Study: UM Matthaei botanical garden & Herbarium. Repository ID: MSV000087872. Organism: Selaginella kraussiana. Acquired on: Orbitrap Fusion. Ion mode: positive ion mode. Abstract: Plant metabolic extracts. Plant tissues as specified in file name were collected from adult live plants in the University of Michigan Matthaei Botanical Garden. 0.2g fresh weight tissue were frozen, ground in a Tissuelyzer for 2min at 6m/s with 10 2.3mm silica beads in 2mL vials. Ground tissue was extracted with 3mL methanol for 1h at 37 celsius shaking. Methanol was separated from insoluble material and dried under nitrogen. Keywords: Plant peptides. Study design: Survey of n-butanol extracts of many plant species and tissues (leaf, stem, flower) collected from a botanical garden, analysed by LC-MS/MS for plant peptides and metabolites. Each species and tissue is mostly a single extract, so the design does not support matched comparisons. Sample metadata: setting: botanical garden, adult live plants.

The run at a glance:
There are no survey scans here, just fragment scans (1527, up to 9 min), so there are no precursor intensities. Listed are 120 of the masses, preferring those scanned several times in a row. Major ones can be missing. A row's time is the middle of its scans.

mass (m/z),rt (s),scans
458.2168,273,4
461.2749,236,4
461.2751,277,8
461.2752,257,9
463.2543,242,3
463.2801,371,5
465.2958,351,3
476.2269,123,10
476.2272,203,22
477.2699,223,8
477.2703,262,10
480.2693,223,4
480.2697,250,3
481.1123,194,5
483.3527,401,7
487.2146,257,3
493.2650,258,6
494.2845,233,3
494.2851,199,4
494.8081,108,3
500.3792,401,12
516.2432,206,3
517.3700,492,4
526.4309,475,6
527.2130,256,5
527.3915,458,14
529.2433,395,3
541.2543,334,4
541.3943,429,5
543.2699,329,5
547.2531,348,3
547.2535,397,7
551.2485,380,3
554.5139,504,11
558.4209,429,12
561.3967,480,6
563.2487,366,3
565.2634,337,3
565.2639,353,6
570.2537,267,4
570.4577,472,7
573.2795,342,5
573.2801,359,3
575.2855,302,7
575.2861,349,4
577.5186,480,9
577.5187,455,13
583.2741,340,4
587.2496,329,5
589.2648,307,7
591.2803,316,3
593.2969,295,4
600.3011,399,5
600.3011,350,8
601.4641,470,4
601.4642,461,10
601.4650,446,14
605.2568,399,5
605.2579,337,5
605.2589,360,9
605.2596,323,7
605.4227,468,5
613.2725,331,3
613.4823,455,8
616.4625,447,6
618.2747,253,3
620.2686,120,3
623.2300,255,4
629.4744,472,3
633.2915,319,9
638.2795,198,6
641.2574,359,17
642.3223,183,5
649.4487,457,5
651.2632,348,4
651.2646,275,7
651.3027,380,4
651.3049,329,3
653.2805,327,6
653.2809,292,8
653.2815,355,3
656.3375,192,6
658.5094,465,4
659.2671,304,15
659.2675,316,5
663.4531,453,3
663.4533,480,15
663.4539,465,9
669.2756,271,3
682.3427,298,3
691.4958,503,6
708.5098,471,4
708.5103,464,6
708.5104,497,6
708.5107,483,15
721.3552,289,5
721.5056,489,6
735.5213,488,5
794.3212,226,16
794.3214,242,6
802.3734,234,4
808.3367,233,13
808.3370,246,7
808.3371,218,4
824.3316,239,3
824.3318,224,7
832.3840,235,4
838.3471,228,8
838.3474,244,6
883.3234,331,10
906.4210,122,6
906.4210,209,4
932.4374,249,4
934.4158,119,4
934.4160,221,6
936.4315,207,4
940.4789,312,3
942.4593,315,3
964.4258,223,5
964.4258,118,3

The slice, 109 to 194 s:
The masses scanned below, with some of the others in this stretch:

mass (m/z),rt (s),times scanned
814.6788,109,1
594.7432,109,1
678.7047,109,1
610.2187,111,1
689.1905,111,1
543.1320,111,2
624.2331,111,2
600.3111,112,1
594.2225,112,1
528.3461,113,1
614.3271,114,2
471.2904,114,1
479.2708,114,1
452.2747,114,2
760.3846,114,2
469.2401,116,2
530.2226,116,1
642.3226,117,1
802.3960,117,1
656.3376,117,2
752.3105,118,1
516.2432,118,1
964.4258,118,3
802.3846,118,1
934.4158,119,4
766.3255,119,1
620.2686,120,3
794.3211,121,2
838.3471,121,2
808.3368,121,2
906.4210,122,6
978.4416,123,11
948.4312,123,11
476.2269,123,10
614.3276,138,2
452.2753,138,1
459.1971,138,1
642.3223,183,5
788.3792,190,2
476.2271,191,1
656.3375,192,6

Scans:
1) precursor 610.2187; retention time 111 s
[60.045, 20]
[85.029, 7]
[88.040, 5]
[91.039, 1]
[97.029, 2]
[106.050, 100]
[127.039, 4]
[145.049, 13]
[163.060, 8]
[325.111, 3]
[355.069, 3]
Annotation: Small ions: 106.050 C3H8NO3+, 85.029 C4H5O2+, 60.045 C2H6NO+.

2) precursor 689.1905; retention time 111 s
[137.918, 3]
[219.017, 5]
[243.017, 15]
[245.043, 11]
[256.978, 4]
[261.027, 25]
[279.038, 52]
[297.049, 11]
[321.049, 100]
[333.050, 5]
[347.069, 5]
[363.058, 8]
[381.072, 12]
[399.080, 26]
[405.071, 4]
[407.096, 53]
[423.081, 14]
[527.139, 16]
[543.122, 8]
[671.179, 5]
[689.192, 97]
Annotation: Losses from the precursor: C6H10O5 to 527.139. Tentative formulas, best first: C34H33N4O10S+, score 0.10.

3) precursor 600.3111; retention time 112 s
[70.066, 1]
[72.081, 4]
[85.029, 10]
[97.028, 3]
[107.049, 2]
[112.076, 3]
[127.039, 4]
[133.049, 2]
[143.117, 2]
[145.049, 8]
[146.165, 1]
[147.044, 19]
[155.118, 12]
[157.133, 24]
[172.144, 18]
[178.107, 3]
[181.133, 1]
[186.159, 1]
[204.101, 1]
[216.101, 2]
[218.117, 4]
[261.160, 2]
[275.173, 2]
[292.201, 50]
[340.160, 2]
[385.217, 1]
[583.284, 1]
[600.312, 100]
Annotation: Small ions: 172.144 C8H18N3O+, 85.029 C4H5O2+, 72.081 C4H10N+. Tentative formulas, best first: C28H46N3O11+, score 0.16; C32H46N3O6S+, score 0.09.

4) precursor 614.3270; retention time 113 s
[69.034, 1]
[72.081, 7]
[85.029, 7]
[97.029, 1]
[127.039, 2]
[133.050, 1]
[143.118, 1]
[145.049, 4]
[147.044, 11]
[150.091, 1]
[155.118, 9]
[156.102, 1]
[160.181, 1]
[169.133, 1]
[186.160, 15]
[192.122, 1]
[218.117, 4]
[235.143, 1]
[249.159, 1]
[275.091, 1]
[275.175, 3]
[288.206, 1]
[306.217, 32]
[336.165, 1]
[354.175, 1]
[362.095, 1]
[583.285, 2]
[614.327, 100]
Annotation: Small ions: 85.029 C4H5O2+, 72.081 C4H10N+.

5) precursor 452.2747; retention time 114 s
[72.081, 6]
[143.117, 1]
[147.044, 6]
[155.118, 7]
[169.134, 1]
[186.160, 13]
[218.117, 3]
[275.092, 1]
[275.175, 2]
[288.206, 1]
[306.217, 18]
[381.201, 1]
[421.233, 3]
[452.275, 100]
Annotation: Losses from the precursor: CH5N to 421.233, C6H10O4 to 306.217. Small ions: 72.081 C4H10N+. Tentative formulas, best first: C23H38N3O6+, score 0.29.

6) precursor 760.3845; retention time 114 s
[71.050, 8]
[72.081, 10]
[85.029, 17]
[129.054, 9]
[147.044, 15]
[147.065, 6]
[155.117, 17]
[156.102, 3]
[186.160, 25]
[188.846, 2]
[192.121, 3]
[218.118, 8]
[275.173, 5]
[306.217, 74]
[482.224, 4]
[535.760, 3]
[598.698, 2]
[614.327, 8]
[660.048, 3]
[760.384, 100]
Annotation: Losses from the precursor: C6H10O4 to 614.327. Small ions: 85.029 C4H5O2+, 72.081 C4H10N+, 71.050 C4H7O+.

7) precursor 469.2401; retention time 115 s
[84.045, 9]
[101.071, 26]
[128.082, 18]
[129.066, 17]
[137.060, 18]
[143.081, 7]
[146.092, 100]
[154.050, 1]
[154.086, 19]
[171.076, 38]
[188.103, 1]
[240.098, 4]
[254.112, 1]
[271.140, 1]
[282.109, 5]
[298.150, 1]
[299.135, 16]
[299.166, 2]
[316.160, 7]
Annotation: Small ions: 171.076 C7H11N2O3+, 146.092 C5H12N3O2+, 143.081 C6H11N2O2+, 129.066 C5H9N2O2+, 128.082 C5H10N3O+, 101.071 C4H9N2O+, 84.045 C4H6NO+. Tentative formulas, best first: C20H33N6O7+, score 0.12.

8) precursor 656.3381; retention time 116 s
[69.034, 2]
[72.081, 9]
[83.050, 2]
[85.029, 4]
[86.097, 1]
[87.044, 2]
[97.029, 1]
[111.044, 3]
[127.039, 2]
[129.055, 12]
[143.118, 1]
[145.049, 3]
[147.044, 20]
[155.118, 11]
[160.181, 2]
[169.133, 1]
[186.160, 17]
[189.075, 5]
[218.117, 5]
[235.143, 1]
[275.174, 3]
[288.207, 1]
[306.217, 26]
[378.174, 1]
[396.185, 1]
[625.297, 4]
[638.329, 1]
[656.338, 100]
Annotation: Best ion formula, uncertain: C31H50N3O12+.
Peaks: 69.034: C4H5O+ | 72.081: C4H10N+ | 83.050: C5H7O+ | 85.029: C4H5O2+ | 86.097: C5H12N+ | 87.044: C4H7O2+ | 111.044: C6H7O2+ | 127.039: C6H7O3+ | 129.055: C6H9O3+ | 143.118: C7H15N2O+ | 145.049: C6H9O4+ | 147.044: C9H7O2+ | 155.118: C8H15N2O+ | 160.181: C8H22N3+ | 186.160: C9H20N3O+ | 189.075: C8H13O5+ | 218.117: C13H16NO2+ | 235.143: C13H19N2O2+ | 275.174: C16H23N2O2+ | 306.217: C17H28N3O2+ | 378.174: C11H28N3O11+ | 396.185: C16H30NO10+ | 625.297: C30H45N2O12+ | 656.338: C31H50N3O12+ precursor

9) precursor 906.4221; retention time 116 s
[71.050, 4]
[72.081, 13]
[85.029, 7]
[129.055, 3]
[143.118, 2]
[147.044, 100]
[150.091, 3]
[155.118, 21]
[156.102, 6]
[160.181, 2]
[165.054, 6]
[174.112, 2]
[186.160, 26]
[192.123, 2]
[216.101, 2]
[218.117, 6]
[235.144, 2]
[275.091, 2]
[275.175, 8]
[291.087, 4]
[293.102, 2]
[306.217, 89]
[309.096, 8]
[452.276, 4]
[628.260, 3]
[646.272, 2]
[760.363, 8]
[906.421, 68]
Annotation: Best ion formula, uncertain: C44H64N3O17+.
Peaks: 71.050: C4H7O+ | 72.081: C4H10N+ | 85.029: C4H5O2+ | 147.044: C9H7O2+ | 155.118: C8H15N2O+ | 156.102: C8H14NO2+ | 165.054: C9H9O3+ | 186.160: C9H20N3O+ | 218.117: C13H16NO2+ | 275.175: C16H23N2O2+ | 306.217: C17H28N3O2+ | 906.421: C44H64N3O17+ precursor

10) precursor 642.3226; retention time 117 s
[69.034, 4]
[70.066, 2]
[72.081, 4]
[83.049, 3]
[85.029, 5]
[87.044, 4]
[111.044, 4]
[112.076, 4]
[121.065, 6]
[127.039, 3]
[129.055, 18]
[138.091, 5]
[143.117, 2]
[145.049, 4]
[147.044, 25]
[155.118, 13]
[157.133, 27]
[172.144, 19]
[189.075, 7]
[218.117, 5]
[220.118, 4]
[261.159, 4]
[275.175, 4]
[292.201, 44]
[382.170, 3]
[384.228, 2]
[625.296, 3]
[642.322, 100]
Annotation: Best ion formula, uncertain: C30H48N3O12+.
Peaks: 69.034: C4H5O+ | 70.066: C4H8N+ | 72.081: C4H10N+ | 83.049: C5H7O+ | 85.029: C4H5O2+ | 87.044: C4H7O2+ | 111.044: C6H7O2+ | 112.076: C6H10NO+ | 121.065: C8H9O+ | 127.039: C6H7O3+ | 129.055: C6H9O3+ | 138.091: C8H12NO+ | 143.117: C7H15N2O+ | 145.049: C6H9O4+ | 147.044: C9H7O2+ | 155.118: C8H15N2O+ | 157.133: C8H17N2O+ | 172.144: C8H18N3O+ | 189.075: C8H13O5+ | 218.117: C13H16NO2+ | 220.118: C9H18NO5+ | 261.159: C15H21N2O2+ | 275.175: C16H23N2O2+ | 292.201: C16H26N3O2+ | 382.170: C15H28NO10+ | 384.228: C22H30N3O3+ | 625.296: C30H45N2O12+ | 642.322: C30H48N3O12+ precursor

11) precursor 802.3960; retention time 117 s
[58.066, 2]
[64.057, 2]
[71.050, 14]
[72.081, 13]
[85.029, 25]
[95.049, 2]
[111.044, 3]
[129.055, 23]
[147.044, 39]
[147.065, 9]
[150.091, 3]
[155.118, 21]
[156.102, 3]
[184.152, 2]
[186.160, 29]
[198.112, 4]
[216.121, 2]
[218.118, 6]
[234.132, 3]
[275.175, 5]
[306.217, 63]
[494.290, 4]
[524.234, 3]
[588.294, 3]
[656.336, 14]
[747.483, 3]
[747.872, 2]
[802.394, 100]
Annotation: Small ions: 111.044 C6H7O2+, 85.029 C4H5O2+, 72.081 C4H10N+, 71.050 C4H7O+.

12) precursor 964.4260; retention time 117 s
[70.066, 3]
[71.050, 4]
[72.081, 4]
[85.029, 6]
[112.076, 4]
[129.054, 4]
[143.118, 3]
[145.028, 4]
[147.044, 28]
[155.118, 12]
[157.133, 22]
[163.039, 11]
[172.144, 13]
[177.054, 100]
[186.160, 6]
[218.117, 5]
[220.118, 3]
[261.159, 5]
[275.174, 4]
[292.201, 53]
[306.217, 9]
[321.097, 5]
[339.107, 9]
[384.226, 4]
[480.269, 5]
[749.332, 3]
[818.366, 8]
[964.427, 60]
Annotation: Small ions: 172.144 C8H18N3O+, 85.029 C4H5O2+.

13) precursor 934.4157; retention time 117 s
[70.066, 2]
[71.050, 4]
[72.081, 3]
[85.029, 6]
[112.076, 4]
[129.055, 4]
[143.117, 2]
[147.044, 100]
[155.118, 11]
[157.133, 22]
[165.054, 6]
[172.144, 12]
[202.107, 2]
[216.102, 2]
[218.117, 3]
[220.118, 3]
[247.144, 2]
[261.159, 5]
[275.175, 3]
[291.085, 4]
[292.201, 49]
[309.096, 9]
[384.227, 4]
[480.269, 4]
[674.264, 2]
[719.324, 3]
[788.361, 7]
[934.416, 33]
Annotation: Best ion formula, uncertain: C45H64N3O18+.
Peaks: 85.029: C4H5O2+ | 112.076: C6H10NO+ | 147.044: C9H7O2+ | 155.118: C8H15N2O+ | 157.133: C8H17N2O+ | 165.054: C9H9O3+ | 172.144: C8H18N3O+ | 261.159: C15H21N2O2+ | 292.201: C16H26N3O2+ | 309.096: C15H17O7+ | 384.227: C22H30N3O3+ | 788.361: C39H54N3O14+ | 934.416: C45H64N3O18+ precursor

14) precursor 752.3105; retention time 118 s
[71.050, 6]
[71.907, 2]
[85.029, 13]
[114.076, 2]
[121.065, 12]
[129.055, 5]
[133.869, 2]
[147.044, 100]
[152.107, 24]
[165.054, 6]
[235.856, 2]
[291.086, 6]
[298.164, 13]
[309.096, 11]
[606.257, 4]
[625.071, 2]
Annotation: Ion C36H50NO16+, likely [M+H]+ of C36H49NO16; structure open.
Peaks: 71.050: C4H7O+ | 85.029: C4H5O2+ | 121.065: C8H9O+ | 129.055: C6H9O3+ | 147.044: C9H7O2+ | 152.107: C9H14NO+ | 165.054: C9H9O3+ | 291.086: C15H15O6+ | 298.164: C15H24NO5+ | 309.096: C15H17O7+

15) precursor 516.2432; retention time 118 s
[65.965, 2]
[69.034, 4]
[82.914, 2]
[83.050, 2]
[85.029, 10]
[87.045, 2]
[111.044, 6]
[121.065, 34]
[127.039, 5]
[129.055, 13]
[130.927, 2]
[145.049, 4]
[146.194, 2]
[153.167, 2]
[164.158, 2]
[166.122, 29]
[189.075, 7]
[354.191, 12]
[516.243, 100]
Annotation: Composition C24H38NO11+; not identified further.
Peaks: 69.034: C4H5O+ | 83.050: C5H7O+ | 85.029: C4H5O2+ | 87.045: C4H7O2+ | 111.044: C6H7O2+ | 121.065: C8H9O+ | 127.039: C6H7O3+ | 129.055: C6H9O3+ | 145.049: C6H9O4+ | 166.122: C10H16NO+ | 189.075: C8H13O5+ | 354.191: C18H28NO6+ | 516.243: C24H38NO11+ precursor

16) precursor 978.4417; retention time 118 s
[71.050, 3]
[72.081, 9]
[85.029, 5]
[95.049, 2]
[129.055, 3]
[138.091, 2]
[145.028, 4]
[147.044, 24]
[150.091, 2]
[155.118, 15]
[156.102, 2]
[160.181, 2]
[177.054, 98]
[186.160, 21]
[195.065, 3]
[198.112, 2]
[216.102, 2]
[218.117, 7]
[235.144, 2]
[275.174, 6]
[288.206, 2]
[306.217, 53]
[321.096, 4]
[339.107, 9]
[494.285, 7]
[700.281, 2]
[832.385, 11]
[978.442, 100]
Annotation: Best ion formula, uncertain: C47H68N3O19+.
Peaks: 72.081: C4H10N+ | 85.029: C4H5O2+ | 145.028: C9H5O2+ | 147.044: C9H7O2+ | 155.118: C8H15N2O+ | 177.054: C10H9O3+ | 186.160: C9H20N3O+ | 218.117: C13H16NO2+ | 275.174: C16H23N2O2+ | 306.217: C17H28N3O2+ | 321.096: C16H17O7+ | 339.107: C16H19O8+ | 978.442: C47H68N3O19+ precursor

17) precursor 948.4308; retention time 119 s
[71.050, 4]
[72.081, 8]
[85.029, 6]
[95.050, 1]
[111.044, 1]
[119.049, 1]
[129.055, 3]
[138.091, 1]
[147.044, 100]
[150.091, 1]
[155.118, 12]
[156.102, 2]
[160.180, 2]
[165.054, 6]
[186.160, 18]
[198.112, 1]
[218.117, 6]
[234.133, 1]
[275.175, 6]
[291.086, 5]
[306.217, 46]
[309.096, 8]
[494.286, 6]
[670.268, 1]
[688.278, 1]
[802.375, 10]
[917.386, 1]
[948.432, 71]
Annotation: Small ions: 85.029 C4H5O2+, 72.081 C4H10N+.

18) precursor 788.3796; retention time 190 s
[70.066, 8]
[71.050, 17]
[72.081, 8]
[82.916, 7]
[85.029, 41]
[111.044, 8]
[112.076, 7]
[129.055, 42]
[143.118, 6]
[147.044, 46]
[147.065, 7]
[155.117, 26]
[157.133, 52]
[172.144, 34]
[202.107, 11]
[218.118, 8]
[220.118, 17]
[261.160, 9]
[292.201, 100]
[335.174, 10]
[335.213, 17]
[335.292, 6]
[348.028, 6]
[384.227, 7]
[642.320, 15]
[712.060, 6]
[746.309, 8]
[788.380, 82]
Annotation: Losses from the precursor: C6H10O4 to 642.320. Small ions: 172.144 C8H18N3O+, 143.118 C7H15N2O+, 112.076 C6H10NO+, 85.029 C4H5O2+, 72.081 C4H10N+, 71.050 C4H7O+, 70.066 C4H8N+.

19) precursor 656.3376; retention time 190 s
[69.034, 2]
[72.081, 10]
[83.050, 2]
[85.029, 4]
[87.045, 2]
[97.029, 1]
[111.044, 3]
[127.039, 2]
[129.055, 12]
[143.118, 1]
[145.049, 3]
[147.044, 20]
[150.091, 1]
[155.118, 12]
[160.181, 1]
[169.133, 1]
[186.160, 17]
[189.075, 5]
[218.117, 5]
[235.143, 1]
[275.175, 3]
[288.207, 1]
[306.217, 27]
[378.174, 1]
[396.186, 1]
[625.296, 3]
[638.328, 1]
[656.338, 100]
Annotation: Best ion formula, uncertain: C31H50N3O12+.
Peaks: 69.034: C4H5O+ | 72.081: C4H10N+ | 83.050: C5H7O+ | 85.029: C4H5O2+ | 87.045: C4H7O2+ | 111.044: C6H7O2+ | 127.039: C6H7O3+ | 129.055: C6H9O3+ | 145.049: C6H9O4+ | 147.044: C9H7O2+ | 155.118: C8H15N2O+ | 160.181: C8H22N3+ | 186.160: C9H20N3O+ | 189.075: C8H13O5+ | 218.117: C13H16NO2+ | 275.175: C16H23N2O2+ | 306.217: C17H28N3O2+ | 378.174: C16H28NO9+ | 396.186: C16H30NO10+ | 625.296: C30H45N2O12+ | 656.338: C31H50N3O12+ precursor

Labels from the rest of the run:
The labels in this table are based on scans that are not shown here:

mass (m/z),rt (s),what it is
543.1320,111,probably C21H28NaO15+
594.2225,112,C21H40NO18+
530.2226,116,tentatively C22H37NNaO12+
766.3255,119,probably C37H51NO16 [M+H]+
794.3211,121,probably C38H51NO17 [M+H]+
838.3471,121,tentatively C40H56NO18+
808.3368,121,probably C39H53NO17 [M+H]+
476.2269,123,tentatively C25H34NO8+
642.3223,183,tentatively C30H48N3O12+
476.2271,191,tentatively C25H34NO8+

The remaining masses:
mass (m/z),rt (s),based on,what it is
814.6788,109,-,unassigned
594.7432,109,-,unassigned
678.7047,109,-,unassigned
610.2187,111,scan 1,unassigned
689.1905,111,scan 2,unassigned
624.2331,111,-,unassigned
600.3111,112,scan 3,unassigned
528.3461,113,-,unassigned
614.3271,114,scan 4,unassigned
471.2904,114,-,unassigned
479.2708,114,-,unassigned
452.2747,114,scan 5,unassigned
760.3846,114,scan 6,unassigned
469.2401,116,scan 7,unassigned
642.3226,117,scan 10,tentatively C30H48N3O12+
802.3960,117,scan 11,unassigned
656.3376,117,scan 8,tentatively C31H50N3O12+
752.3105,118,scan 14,probably C36H49NO16 [M+H]+
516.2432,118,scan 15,C24H38NO11+
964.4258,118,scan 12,unassigned
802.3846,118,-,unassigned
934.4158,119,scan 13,tentatively C45H64N3O18+
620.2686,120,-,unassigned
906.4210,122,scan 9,tentatively C44H64N3O17+
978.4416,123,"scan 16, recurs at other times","tentatively C47H68N3O19+ (perhaps background, or a peak's tail)"
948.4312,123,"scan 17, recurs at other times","unassigned (perhaps background, or a peak's tail)"
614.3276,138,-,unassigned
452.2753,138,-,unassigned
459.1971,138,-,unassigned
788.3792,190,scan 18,unassigned
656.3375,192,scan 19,tentatively C31H50N3O12+